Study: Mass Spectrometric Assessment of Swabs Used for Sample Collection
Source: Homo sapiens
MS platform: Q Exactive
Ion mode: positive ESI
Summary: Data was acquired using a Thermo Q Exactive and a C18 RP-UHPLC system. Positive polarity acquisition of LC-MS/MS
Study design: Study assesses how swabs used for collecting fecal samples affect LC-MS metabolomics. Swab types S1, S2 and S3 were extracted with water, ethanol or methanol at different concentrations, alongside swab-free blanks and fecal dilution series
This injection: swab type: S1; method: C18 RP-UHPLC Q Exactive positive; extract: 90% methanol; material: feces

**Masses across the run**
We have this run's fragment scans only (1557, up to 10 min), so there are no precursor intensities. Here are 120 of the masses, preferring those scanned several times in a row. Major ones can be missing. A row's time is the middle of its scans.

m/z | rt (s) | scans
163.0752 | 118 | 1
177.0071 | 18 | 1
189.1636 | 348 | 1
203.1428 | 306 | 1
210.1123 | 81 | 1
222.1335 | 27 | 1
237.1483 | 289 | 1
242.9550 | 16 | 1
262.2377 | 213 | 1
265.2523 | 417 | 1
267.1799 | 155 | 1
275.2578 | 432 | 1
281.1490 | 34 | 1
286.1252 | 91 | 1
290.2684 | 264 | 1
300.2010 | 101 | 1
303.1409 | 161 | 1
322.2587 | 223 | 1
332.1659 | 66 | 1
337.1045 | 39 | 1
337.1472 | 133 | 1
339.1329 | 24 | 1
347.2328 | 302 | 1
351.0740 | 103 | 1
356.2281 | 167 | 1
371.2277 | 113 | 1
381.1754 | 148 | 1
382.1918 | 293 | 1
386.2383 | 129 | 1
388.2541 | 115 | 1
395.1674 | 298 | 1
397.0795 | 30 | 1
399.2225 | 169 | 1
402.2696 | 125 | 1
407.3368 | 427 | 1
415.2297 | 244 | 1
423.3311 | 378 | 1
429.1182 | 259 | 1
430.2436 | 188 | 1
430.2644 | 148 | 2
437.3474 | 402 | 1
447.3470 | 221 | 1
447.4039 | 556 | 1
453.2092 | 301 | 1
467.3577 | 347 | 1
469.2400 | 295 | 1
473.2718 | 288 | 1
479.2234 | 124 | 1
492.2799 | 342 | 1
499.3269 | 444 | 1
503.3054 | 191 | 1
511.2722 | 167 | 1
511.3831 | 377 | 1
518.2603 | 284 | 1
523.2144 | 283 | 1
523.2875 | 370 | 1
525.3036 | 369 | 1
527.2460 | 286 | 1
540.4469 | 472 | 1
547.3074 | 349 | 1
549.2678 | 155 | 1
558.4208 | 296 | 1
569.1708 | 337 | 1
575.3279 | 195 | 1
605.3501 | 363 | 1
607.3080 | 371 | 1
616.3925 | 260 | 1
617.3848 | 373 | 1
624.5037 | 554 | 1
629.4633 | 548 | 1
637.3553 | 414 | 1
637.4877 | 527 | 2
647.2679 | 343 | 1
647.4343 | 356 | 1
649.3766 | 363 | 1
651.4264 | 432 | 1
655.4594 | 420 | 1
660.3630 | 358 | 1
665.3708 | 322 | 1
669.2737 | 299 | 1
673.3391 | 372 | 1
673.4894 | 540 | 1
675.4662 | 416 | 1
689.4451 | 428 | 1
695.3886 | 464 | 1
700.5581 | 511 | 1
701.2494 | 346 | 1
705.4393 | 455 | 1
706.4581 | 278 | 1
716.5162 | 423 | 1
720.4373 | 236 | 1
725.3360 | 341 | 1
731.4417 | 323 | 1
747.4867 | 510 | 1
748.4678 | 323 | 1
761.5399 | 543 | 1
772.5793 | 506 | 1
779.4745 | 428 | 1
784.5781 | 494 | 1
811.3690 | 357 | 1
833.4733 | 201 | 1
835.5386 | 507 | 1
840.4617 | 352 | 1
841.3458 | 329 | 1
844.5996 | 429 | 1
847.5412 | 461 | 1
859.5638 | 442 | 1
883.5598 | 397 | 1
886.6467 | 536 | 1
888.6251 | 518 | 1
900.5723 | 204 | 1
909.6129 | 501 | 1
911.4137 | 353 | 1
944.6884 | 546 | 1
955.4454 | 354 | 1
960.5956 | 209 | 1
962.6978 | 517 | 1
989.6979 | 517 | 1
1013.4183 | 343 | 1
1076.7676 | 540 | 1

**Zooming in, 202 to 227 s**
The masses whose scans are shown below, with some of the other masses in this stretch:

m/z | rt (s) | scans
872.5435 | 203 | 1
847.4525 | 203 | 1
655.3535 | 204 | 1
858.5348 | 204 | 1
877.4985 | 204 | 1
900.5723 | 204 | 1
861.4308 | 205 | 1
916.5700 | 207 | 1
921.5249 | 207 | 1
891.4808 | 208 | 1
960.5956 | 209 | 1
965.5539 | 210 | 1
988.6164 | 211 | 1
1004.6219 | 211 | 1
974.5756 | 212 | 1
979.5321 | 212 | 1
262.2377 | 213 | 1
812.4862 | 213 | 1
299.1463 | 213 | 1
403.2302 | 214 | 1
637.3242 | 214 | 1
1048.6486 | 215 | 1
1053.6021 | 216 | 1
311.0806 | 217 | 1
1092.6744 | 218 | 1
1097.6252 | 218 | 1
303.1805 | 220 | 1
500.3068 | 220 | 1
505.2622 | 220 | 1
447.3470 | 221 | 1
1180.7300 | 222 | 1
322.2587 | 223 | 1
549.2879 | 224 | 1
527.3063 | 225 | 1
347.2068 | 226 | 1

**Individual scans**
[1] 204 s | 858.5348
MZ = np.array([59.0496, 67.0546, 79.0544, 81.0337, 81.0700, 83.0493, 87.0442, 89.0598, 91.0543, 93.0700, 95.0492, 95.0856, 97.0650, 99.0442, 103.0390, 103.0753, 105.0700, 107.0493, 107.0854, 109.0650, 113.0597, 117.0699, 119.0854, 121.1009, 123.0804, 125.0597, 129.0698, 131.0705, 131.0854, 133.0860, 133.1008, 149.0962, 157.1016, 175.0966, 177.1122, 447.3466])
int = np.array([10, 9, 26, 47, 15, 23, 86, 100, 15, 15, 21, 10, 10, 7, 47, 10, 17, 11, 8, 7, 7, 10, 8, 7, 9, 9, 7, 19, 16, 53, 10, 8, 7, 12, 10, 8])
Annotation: Small ions: 157.1016 C12H13+, 149.0962 C10H13O+, 131.0854 C10H11+, 131.0705 C6H11O3+, 129.0698 C10H9+, 125.0597 C7H9O2+, 123.0804 C8H11O+, 121.1009 C9H13+, 119.0854 C9H11+, 117.0699 C9H9+, 113.0597 C6H9O2+, 109.0650 C7H9O+, 107.0854 C8H11+, 107.0493 C7H7O+, 105.0700 C8H9+, 103.0753 C5H11O2+, 103.0390 C4H7O3+, 99.0442 C5H7O2+, 97.0650 C6H9O+, 95.0856 C7H11+, 95.0492 C6H7O+, 93.0700 C7H9+, 91.0543 C7H7+, 89.0598 C4H9O2+, 87.0442 C4H7O2+, 83.0493 C5H7O+, 81.0700 C6H9+, 81.0337 C5H5O+, 79.0544 C6H7+, 67.0546 C5H7+, 59.0496 C3H7O+. No confident formula. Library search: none.

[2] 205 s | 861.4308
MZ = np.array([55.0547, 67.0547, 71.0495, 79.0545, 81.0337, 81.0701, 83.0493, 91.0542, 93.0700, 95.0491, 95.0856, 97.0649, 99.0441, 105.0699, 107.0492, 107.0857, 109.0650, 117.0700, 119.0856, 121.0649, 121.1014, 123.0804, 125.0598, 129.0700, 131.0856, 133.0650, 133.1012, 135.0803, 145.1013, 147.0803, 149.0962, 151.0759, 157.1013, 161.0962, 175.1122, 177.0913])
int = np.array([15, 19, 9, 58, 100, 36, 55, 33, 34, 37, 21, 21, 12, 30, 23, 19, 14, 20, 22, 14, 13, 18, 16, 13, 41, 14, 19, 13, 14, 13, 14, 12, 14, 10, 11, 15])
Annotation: Formula only (level 4): C46H60N4O12, [M+H]+.
Fragment ions: 177.0913: C11H13O2+; 175.1122: C12H15O+; 161.0962: C11H13O+; 157.1013: C12H13+; 151.0759: C9H11O2+; 149.0962: C10H13O+; 147.0803: C10H11O+; 145.1013: C11H13+; 135.0803: C9H11O+; 133.0650: C9H9O+; 131.0856: C10H11+; 129.0700: C10H9+; 125.0598: C7H9O2+; 123.0804: C8H11O+; 121.1014: C9H13+; 121.0649: C8H9O+; 119.0856: C9H11+; 117.0700: C9H9+; 109.0650: C7H9O+; 107.0857: C8H11+; 107.0492: C7H7O+; 105.0699: C8H9+; 99.0441: C5H7O2+; 97.0649: C6H9O+; 95.0856: C7H11+; 95.0491: C6H7O+; 93.0700: C7H9+; 91.0542: C7H7+; 83.0493: C5H7O+; 81.0701: C6H9+; 81.0337: C5H5O+; 79.0545: C6H7+; 71.0495: C4H7O+; 67.0547: C5H7+; 55.0547: C4H7+

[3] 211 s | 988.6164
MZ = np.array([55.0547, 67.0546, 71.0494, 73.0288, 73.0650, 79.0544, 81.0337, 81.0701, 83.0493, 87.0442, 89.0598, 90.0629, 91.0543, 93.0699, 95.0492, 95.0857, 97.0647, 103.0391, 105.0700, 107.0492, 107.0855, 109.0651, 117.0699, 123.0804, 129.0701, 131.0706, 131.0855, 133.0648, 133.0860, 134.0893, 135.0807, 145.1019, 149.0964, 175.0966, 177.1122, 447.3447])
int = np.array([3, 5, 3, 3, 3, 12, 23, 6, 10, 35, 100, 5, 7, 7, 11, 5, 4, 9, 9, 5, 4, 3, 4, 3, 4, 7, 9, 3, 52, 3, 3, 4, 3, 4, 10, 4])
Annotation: Small ions: 131.0855 C10H11+, 131.0706 C6H11O3+, 107.0492 C7H7O+, 105.0700 C8H9+, 103.0391 C4H7O3+, 95.0492 C6H7O+, 93.0699 C7H9+, 91.0543 C7H7+, 89.0598 C4H9O2+, 87.0442 C4H7O2+, 83.0493 C5H7O+, 81.0701 C6H9+, 81.0337 C5H5O+, 79.0544 C6H7+, 67.0546 C5H7+. No confident formula. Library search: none.

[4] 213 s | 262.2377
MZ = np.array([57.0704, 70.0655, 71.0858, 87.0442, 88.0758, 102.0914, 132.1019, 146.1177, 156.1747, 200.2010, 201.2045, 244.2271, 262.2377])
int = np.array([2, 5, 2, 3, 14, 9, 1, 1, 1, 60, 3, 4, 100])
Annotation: Ion formula C14H32NO3+; adduct and structure open. (p = 1.00). Likely class: Organonitrogen compounds.
Fragment ions: 262.2377: C14H32NO3+ precursor; 244.2271: C14H30NO2+ loss of H2O; 200.2010: C12H26NO+ loss of C2H6O2; 102.0914: C5H12NO+; 88.0758: C4H10NO+; 87.0442: C4H7O2+; 70.0655: C4H8N+

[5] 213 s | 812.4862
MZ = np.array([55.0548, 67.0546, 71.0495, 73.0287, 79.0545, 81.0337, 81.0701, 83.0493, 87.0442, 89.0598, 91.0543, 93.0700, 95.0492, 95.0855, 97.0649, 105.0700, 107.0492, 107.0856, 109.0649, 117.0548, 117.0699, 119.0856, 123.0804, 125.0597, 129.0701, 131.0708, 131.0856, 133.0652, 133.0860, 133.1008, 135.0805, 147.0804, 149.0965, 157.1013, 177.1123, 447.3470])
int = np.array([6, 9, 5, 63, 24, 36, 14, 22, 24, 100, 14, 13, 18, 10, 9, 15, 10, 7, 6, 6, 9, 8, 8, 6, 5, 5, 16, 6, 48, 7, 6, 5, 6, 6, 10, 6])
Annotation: Ion formula probably C35H74NO19+. A better scan would help confirm this. (p = 0.73).
Possible structures for C35H70O19 [M+NH4]+ (probability): 8% O=COCCOCCOCCOCCOCCOCCOCCOCCOCCOCCOCCOCCOCCOCCOCCOCCOCCO (in silico); 6% COC(=O)COCCOCCOCCOCCOCCOCCOCCOCCOCCOCCOCCOCCOCCOCCOCCOCCO; 5% O=C(O)CCOCCOCCOCCOCCOCCOCCOCCOCCOCCOCCOCCOCCOCCOCCOCCOCCO; 81% other
Fragment ions: 157.1013: C12H13+; 149.0965: C10H13O+; 147.0804: C10H11O+; 135.0805: C9H11O+; 133.0652: C9H9O+; 131.0856: C10H11+; 131.0708: C6H11O3+; 129.0701: C10H9+; 125.0597: C7H9O2+; 123.0804: C8H11O+; 119.0856: C9H11+; 117.0699: C9H9+; 117.0548: C5H9O3+; 109.0649: C7H9O+; 107.0856: C8H11+; 107.0492: C7H7O+; 105.0700: C8H9+; 97.0649: C6H9O+; 95.0855: C7H11+; 95.0492: C6H7O+; 93.0700: C7H9+; 91.0543: C7H7+; 89.0598: C4H9O2+; 87.0442: C4H7O2+; 83.0493: C5H7O+; 81.0701: C6H9+; 81.0337: C5H5O+; 79.0545: C6H7+; 73.0287: C3H5O2+; 71.0495: C4H7O+; 67.0546: C5H7+; 55.0548: C4H7+

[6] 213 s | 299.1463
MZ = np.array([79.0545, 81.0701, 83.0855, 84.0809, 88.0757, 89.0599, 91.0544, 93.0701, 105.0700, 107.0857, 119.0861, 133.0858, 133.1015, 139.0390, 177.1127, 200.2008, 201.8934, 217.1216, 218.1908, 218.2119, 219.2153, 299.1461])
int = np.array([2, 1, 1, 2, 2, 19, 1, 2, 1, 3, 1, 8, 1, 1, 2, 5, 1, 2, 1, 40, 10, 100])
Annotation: Small ions: 107.0857 C8H11+, 93.0701 C7H9+, 89.0599 C4H9O2+, 88.0757 C4H10NO+. No confident formula. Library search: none.

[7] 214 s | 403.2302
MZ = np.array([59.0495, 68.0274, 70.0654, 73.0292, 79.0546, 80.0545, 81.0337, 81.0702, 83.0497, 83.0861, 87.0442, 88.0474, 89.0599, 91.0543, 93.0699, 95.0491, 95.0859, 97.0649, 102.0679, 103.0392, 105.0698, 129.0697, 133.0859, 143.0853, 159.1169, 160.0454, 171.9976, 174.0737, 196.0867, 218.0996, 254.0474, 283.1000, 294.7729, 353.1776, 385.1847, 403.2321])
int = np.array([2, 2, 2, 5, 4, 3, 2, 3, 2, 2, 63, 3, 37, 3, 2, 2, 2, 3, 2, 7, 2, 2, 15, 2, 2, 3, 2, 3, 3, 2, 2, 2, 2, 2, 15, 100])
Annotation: Ion formula probably C18H36NaO8+. The call may need more than this one scan. (p = 0.61).
Possible structures for C18H36O8 [M+Na]+ (probability): 17% CC(O)COC(C)COC(C)COC(C)COC(C)COCCC(=O)O; 7% CCC(C)COCCOCCOCCOCCOCCOCCC(=O)O; 76% other
Fragment ions: 403.2321: C18H36NaO8+ precursor; 103.0392: C4H7O3+; 97.0649: C6H9O+; 91.0543: C7H7+; 89.0599: C4H9O2+; 87.0442: C4H7O2+; 81.0702: C6H9+; 79.0546: C6H7+; 73.0292: C3H5O2+

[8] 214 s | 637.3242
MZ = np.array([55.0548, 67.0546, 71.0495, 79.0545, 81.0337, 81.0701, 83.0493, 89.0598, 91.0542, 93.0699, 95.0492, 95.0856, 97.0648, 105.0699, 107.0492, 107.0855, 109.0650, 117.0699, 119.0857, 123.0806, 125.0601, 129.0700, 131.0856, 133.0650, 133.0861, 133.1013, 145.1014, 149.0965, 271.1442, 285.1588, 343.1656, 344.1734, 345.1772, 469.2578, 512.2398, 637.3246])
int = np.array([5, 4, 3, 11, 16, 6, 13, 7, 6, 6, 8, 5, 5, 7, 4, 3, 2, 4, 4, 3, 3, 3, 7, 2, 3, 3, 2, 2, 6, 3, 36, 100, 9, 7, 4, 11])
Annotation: Small ions: 131.0856 C10H11+, 105.0699 C8H9+, 95.0492 C6H7O+, 93.0699 C7H9+, 91.0542 C7H7+, 89.0598 C4H9O2+, 83.0493 C5H7O+, 81.0701 C6H9+, 81.0337 C5H5O+, 79.0545 C6H7+. No confident formula. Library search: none.

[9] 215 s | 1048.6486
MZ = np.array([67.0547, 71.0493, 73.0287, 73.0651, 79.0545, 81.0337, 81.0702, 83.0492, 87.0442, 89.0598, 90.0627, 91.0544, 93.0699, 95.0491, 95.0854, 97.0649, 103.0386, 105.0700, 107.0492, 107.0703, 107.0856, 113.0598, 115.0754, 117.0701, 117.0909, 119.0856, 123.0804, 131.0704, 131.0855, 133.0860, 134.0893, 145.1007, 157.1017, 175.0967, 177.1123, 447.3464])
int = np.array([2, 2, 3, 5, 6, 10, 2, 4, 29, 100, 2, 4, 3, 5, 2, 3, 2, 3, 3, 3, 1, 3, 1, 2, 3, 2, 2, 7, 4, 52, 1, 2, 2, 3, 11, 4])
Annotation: Small ions: 131.0704 C6H11O3+, 89.0598 C4H9O2+, 87.0442 C4H7O2+, 81.0337 C5H5O+, 79.0545 C6H7+. No confident formula. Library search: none.

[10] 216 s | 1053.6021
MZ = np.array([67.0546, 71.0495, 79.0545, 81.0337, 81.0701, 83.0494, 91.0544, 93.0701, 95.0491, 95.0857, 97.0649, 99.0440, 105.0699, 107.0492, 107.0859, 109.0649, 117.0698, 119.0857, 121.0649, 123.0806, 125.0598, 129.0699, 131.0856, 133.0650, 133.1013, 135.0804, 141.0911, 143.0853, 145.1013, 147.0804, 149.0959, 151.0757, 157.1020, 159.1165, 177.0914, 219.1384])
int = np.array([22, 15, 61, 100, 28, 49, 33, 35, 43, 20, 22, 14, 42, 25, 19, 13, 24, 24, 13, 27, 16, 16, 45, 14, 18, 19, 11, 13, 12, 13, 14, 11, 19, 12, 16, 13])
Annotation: Tentatively O=C(CCCCCCC(=O)OCCOCCOCCOCCO)OCCOCCOCCOCCO (C24H46O12, [2M+H]+). This ion alone may not settle the call. (p = 0.61).
Fragment ions: 219.1384: C14H19O2+; 177.0914: C11H13O2+; 159.1165: C12H15+; 157.1020: C12H13+; 151.0757: C9H11O2+; 149.0959: C10H13O+; 147.0804: C10H11O+; 145.1013: C11H13+; 143.0853: C11H11+; 141.0911: C8H13O2+; 135.0804: C9H11O+; 133.0650: C9H9O+; 131.0856: C10H11+; 129.0699: C10H9+; 125.0598: C7H9O2+; 123.0806: C8H11O+; 121.0649: C8H9O+; 119.0857: C9H11+; 117.0698: C9H9+; 109.0649: C7H9O+; 107.0859: C8H11+; 107.0492: C7H7O+; 105.0699: C8H9+; 99.0440: C5H7O2+; 97.0649: C6H9O+; 95.0857: C7H11+; 95.0491: C6H7O+; 93.0701: C7H9+; 91.0544: C7H7+; 83.0494: C5H7O+; 81.0701: C6H9+; 81.0337: C5H5O+; 79.0545: C6H7+; 71.0495: C4H7O+; 67.0546: C5H7+

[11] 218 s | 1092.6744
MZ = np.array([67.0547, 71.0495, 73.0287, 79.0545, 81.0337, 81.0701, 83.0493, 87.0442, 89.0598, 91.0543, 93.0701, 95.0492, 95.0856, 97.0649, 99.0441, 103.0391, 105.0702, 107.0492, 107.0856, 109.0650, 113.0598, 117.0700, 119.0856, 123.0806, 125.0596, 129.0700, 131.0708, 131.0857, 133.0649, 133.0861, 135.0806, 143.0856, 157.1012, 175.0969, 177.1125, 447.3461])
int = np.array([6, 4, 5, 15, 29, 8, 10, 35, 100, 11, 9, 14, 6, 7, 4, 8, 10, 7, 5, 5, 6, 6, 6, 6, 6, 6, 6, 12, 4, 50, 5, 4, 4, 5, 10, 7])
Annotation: Small ions: 131.0857 C10H11+, 131.0708 C6H11O3+, 129.0700 C10H9+, 125.0596 C7H9O2+, 123.0806 C8H11O+, 119.0856 C9H11+, 117.0700 C9H9+, 113.0598 C6H9O2+, 107.0492 C7H7O+, 105.0702 C8H9+, 103.0391 C4H7O3+, 97.0649 C6H9O+, 95.0856 C7H11+, 95.0492 C6H7O+, 93.0701 C7H9+, 91.0543 C7H7+, 89.0598 C4H9O2+, 87.0442 C4H7O2+, 83.0493 C5H7O+, 81.0701 C6H9+, 81.0337 C5H5O+, 79.0545 C6H7+, 73.0287 C3H5O2+, 67.0547 C5H7+. No confident formula. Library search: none.

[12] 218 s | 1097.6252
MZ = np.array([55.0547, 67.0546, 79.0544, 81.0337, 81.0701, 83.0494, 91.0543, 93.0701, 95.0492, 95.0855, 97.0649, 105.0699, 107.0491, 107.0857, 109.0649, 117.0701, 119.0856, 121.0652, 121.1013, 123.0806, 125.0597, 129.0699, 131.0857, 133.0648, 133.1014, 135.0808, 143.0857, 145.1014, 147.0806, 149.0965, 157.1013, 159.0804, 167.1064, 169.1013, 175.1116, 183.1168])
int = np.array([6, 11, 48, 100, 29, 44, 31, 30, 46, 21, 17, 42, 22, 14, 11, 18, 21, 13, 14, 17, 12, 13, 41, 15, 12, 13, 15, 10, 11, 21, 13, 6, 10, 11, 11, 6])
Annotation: Small ions: 169.1013 C13H13+, 157.1013 C12H13+, 149.0965 C10H13O+, 145.1014 C11H13+, 143.0857 C11H11+, 135.0808 C9H11O+, 131.0857 C10H11+, 129.0699 C10H9+, 125.0597 C7H9O2+, 123.0806 C8H11O+, 121.1013 C9H13+, 121.0652 C8H9O+, 119.0856 C9H11+, 117.0701 C9H9+, 109.0649 C7H9O+, 107.0857 C8H11+, 107.0491 C7H7O+, 105.0699 C8H9+, 97.0649 C6H9O+, 95.0855 C7H11+, 95.0492 C6H7O+, 93.0701 C7H9+, 91.0543 C7H7+, 83.0494 C5H7O+, 81.0701 C6H9+, 81.0337 C5H5O+, 79.0544 C6H7+, 67.0546 C5H7+, 55.0547 C4H7+. No confident formula. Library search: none.

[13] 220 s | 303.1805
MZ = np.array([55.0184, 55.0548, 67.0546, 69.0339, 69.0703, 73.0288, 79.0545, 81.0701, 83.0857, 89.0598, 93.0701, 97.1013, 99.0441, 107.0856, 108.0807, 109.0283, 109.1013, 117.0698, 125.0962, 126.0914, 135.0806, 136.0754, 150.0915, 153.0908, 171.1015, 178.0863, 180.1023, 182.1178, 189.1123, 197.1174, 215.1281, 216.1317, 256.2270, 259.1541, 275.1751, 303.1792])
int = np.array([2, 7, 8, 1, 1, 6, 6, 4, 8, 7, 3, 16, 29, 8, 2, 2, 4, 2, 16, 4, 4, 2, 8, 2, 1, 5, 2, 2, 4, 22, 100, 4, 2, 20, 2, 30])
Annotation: Ion C15H27O6+, likely [M+H]+ of C15H26O6; structure open. (p = 0.89).
Possible structures for C15H26O6 [M+H]+ (probability): 17% O=C1CCCCCCCC(=O)OCCOCCOCCO1 (in silico); 83% other
Fragment ions: 303.1792: C15H27O6+ precursor; 259.1541: C13H23O5+ loss of C2H4O; 215.1281: C11H19O4+ loss of C4H8O2; 197.1174: C11H17O3+; 189.1123: C9H17O4+; 135.0806: C9H11O+; 125.0962: C8H13O+; 107.0856: C8H11+; 99.0441: C5H7O2+; 97.1013: C7H13+; 89.0598: C4H9O2+; 83.0857: C6H11+; 81.0701: C6H9+; 79.0545: C6H7+; 73.0288: C3H5O2+; 67.0546: C5H7+; 55.0548: C4H7+

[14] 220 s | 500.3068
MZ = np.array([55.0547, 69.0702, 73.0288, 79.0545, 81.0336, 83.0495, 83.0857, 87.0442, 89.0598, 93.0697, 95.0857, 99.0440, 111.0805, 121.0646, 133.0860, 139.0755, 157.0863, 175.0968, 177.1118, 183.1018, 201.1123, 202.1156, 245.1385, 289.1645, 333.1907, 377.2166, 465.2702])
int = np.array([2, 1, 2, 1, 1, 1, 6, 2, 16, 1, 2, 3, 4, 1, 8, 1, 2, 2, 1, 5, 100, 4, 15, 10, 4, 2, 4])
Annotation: Ion C22H46NO11+, likely [M+NH4]+ of C22H42O11; structure open. (p = 0.97).
Fragment ions: 245.1385: C12H21O5+; 201.1123: C10H17O4+; 183.1018: C10H15O3+; 89.0598: C4H9O2+; 83.0857: C6H11+

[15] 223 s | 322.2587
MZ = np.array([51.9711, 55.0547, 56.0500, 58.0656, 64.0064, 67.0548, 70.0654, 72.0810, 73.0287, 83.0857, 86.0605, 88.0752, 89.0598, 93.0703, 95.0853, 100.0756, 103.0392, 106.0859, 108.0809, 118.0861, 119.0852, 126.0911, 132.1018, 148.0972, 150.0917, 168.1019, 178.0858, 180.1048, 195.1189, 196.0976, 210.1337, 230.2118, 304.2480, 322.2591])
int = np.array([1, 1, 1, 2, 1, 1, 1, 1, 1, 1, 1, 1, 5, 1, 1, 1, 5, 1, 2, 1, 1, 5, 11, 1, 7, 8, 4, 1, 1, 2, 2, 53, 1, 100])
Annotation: Ion formula probably C16H36NO5+. (p = 0.87).
Fragment ions: 322.2591: C16H36NO5+ precursor; 230.2118: C13H28NO2+ loss of C3H8O3; 168.1019: C9H14NO2+; 150.0917: C9H12NO+; 132.1018: C6H14NO2+; 126.0911: C7H12NO+; 108.0809: C7H10N+; 103.0392: C4H7O3+; 89.0598: C4H9O2+; 58.0656: C3H8N+

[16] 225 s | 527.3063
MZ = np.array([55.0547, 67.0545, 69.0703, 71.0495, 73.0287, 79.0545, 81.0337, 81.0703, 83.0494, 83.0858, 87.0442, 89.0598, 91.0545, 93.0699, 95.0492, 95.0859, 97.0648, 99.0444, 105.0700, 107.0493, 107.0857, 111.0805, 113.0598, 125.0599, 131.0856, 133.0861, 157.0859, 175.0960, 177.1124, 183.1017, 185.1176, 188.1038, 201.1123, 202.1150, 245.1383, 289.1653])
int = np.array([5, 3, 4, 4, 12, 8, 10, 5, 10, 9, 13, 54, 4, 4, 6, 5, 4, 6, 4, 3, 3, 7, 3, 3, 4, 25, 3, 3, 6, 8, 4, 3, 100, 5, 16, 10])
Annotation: [M+H]+ of C24H46O12, probably O=C(CCCCCCC(=O)OCCOCCOCCOCCO)OCCOCCOCCOCCO. (p = 0.71).
Possible structures for C24H46O12 [M+H]+ (probability): 71% O=C(CCCCCCC(=O)OCCOCCOCCOCCO)OCCOCCOCCOCCO; 29% other
Fragment ions: 289.1653: C14H25O6+; 245.1383: C12H21O5+; 201.1123: C10H17O4+; 183.1017: C10H15O3+; 131.0856: C10H11+; 111.0805: C7H11O+; 105.0700: C8H9+; 99.0444: C5H7O2+; 95.0859: C7H11+; 95.0492: C6H7O+; 93.0699: C7H9+; 91.0545: C7H7+; 89.0598: C4H9O2+ (piece *CCOCCO); 87.0442: C4H7O2+; 83.0858: C6H11+; 83.0494: C5H7O+; 81.0703: C6H9+; 81.0337: C5H5O+; 79.0545: C6H7+; 73.0287: C3H5O2+; 71.0495: C4H7O+; 55.0547: C4H7+

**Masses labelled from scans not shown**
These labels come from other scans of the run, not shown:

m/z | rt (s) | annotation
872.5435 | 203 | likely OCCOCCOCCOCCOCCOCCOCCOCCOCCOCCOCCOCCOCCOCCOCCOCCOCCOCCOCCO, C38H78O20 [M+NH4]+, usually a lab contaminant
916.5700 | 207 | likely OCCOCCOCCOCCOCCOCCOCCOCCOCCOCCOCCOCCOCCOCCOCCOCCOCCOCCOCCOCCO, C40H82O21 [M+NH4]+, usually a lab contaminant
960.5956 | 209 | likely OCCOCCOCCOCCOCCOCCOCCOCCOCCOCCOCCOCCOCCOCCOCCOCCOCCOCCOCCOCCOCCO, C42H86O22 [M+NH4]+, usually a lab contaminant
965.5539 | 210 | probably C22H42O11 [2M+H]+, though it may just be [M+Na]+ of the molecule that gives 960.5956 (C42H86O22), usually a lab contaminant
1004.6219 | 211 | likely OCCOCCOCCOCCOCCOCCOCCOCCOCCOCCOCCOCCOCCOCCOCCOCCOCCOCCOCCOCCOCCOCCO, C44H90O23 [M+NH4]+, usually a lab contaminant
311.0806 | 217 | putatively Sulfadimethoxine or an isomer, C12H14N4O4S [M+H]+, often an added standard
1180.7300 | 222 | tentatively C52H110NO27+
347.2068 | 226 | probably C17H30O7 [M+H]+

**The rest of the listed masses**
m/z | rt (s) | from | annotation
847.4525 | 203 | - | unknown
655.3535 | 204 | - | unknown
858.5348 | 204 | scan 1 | unknown
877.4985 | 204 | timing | probably [M+Na]+ of the molecule that gives 872.5435 (C38H78O20), usually a lab contaminant
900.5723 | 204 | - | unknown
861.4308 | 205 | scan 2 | probably C46H60N4O12 [M+H]+
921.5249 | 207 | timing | probably [M+Na]+ of the molecule that gives 916.5700 (C40H82O21), usually a lab contaminant
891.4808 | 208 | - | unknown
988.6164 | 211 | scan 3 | unknown
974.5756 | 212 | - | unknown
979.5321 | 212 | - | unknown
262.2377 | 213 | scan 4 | C14H32NO3+
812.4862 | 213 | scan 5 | tentatively C35H74NO19+
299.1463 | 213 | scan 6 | unknown
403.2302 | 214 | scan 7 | tentatively C18H36NaO8+
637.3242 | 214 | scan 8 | unknown
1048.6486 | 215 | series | probably a PEG-type polymer or detergent, one of a series with steps of C2H4O
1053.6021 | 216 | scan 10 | tentatively O=C(CCCCCCC(=O)OCCOCCOCCOCCO)OCCOCCOCCOCCO, C24H46O12 [2M+H]+, usually a lab contaminant
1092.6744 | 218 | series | probably a PEG-type polymer or detergent, one of a series with steps of C2H4O
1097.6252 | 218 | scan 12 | unknown
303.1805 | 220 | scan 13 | probably C15H26O6 [M+H]+
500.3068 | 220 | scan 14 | probably C22H42O11 [M+NH4]+
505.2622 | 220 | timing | probably [M+Na]+ of the molecule that gives 500.3068 (C22H42O11)
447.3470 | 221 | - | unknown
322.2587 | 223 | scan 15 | tentatively C16H36NO5+
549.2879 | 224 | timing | probably [M+Na]+ of the molecule that gives 527.3063 (likely O=C(CCCCCCC(=O)OCCOCCOCCOCCO)OCCOCCOCCOCCO), usually a lab contaminant
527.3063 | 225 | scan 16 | likely O=C(CCCCCCC(=O)OCCOCCOCCOCCO)OCCOCCOCCOCCO, C24H46O12 [M+H]+, usually a lab contaminant

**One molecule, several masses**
- At 203 s, 2 masses probably come from one molecule, likely OCCOCCOCCOCCOCCOCCOCCOCCOCCOCCOCCOCCOCCOCCOCCOCCOCCOCCOCCO (C38H78O20), usually a lab contaminant: 872.5435 [M+NH4]+ and 877.4985 [M+Na]+.
- At 207 s, 2 masses probably come from one molecule, likely OCCOCCOCCOCCOCCOCCOCCOCCOCCOCCOCCOCCOCCOCCOCCOCCOCCOCCOCCOCCO (C40H82O21), usually a lab contaminant: 916.5700 [M+NH4]+ and 921.5249 [M+Na]+.
- At 220 s, 2 masses probably come from one molecule, C22H42O11: 500.3068 [M+NH4]+ and 505.2622 [M+Na]+.
- At 225 s, 2 masses probably come from one molecule, likely O=C(CCCCCCC(=O)OCCOCCOCCOCCO)OCCOCCOCCOCCO (C24H46O12), usually a lab contaminant: 527.3063 [M+H]+ and 549.2879 [M+Na]+.